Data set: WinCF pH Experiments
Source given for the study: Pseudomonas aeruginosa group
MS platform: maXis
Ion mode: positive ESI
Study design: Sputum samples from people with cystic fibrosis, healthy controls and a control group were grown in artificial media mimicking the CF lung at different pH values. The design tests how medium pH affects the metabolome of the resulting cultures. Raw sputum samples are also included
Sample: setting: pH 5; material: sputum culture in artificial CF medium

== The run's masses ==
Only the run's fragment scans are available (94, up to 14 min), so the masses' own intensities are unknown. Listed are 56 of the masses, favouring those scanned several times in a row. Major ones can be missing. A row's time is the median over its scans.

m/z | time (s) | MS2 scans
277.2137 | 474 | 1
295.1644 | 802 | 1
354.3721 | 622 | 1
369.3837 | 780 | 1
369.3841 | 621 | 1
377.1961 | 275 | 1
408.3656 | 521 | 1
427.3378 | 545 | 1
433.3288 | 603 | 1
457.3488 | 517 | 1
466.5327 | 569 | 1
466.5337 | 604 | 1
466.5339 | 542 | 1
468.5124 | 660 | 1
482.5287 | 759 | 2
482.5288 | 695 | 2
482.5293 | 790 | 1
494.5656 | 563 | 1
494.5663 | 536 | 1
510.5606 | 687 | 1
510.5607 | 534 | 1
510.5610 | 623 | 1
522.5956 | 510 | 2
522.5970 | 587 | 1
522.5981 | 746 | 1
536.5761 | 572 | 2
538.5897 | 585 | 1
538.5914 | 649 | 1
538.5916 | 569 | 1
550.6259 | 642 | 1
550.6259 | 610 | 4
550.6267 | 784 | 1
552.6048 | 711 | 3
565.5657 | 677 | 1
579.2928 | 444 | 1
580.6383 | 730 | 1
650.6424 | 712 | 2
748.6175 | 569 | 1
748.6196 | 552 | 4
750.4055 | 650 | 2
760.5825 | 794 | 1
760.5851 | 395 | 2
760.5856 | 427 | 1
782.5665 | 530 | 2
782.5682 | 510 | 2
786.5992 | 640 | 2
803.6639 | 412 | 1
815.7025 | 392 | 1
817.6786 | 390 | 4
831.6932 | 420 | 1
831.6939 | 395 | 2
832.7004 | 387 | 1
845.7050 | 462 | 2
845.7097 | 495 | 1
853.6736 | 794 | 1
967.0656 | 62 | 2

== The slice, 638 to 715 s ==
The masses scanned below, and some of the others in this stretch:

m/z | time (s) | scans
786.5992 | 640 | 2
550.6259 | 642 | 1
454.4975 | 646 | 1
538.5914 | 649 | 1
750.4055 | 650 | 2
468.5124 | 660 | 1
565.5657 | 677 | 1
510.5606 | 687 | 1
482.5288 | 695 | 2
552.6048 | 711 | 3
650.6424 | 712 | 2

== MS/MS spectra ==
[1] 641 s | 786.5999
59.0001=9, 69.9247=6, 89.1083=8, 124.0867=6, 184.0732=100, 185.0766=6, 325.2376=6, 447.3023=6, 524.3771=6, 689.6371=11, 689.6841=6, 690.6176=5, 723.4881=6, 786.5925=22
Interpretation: [M+H]+ of PC 36:2, C44H84NO8P (rule-based lipid annotation).
Annotated peaks: 786.5925 C44H85NO8P+ precursor; 325.2376 C19H33O4+

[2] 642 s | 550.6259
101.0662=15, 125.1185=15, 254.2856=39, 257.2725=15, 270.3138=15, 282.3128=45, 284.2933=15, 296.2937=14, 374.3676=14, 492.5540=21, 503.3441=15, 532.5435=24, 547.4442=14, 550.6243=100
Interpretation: Tentative composition C38H80N+. A better scan would help confirm this. Some main peaks are unassigned, so the spectrum may be mixed.

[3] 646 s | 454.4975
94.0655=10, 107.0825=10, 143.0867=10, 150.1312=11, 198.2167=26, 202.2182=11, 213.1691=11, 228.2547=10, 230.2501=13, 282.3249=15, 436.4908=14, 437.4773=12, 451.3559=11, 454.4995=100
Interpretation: The ion is C30H64NO+. A better scan would help confirm this.

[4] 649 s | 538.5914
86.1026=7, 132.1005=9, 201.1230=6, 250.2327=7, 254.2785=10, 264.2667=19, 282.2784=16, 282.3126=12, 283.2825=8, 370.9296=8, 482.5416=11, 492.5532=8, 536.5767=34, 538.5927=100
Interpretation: Tentative composition C36H76NO+.

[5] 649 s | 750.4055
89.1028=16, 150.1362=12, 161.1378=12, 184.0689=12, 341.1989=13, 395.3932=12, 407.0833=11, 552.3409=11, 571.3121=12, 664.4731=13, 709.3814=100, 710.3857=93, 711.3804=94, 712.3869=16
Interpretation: Level 4: C42H50F2N9O2+.
Annotated peaks: 710.3857 C40H48F2N8O2+•; 709.3814 C40H47F2N8O2+ (C2H3N lost)

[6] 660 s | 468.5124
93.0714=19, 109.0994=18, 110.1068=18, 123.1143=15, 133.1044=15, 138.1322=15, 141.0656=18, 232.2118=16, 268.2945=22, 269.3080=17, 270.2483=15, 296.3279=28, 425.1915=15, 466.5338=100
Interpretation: Low-mass fragments fit 141.0656 C6H9N2O2+.

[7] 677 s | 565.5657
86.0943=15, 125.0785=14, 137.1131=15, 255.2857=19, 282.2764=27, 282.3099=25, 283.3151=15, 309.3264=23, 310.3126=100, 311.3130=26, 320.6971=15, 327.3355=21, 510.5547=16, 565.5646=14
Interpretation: Tentative composition C36H73N2O2+.

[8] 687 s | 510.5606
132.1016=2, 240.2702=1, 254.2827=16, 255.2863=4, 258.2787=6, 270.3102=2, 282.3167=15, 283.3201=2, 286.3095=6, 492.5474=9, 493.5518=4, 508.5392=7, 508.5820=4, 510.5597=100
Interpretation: The ion is C34H72NO+. (p = 0.90).
Annotated peaks: 510.5597 C34H72NO+ precursor; 492.5474 C34H70N+ (H2O lost); 286.3095 C18H40NO+; 282.3167 C19H40N+; 258.2787 C16H36NO+; 254.2827 C17H36N+
Chance of each structure for C34H71NO [M+H]+: N-hexadecyl-N-octadecylhydroxylamine, CCCCCCCCCCCCCCCCCCN(O)CCCCCCCCCCCCCCCC 18%; 1-(octadecylamino)hexadecan-2-ol, CCCCCCCCCCCCCCCCCCNCC(O)CCCCCCCCCCCCCC 10%; N,N-di(heptadecyl)hydroxylamine, CCCCCCCCCCCCCCCCCN(O)CCCCCCCCCCCCCCCCC 6%; not listed 66%

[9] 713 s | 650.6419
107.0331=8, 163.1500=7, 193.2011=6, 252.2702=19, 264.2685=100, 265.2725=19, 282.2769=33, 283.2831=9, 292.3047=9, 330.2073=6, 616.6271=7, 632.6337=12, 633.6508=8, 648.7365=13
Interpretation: The fragments point to ceramide: Cer 18:1;O2/24:0, C42H83NO3, [M+H]+.
Annotated peaks: 632.6337 C42H82NO2+ (H2O lost); 282.2769 C18H36NO+; 264.2685 C18H34N+

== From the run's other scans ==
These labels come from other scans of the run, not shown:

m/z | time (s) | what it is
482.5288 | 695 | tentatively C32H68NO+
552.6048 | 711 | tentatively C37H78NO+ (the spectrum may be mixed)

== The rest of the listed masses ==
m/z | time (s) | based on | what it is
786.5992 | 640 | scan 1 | PC 36:2, C44H84NO8P [M+H]+
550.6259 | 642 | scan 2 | tentatively C38H80N+ (the spectrum may be mixed)
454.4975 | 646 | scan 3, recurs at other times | probably C30H64NO+ (perhaps background, or a peak's tail)
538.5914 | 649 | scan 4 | tentatively C36H76NO+
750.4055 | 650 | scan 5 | C42H50F2N9O2+
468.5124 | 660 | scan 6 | unknown
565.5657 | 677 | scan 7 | tentatively C36H73N2O2+
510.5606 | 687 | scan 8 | C34H72NO+
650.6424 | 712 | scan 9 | Cer 18:1;O2/24:0, C42H83NO3 [M+H]+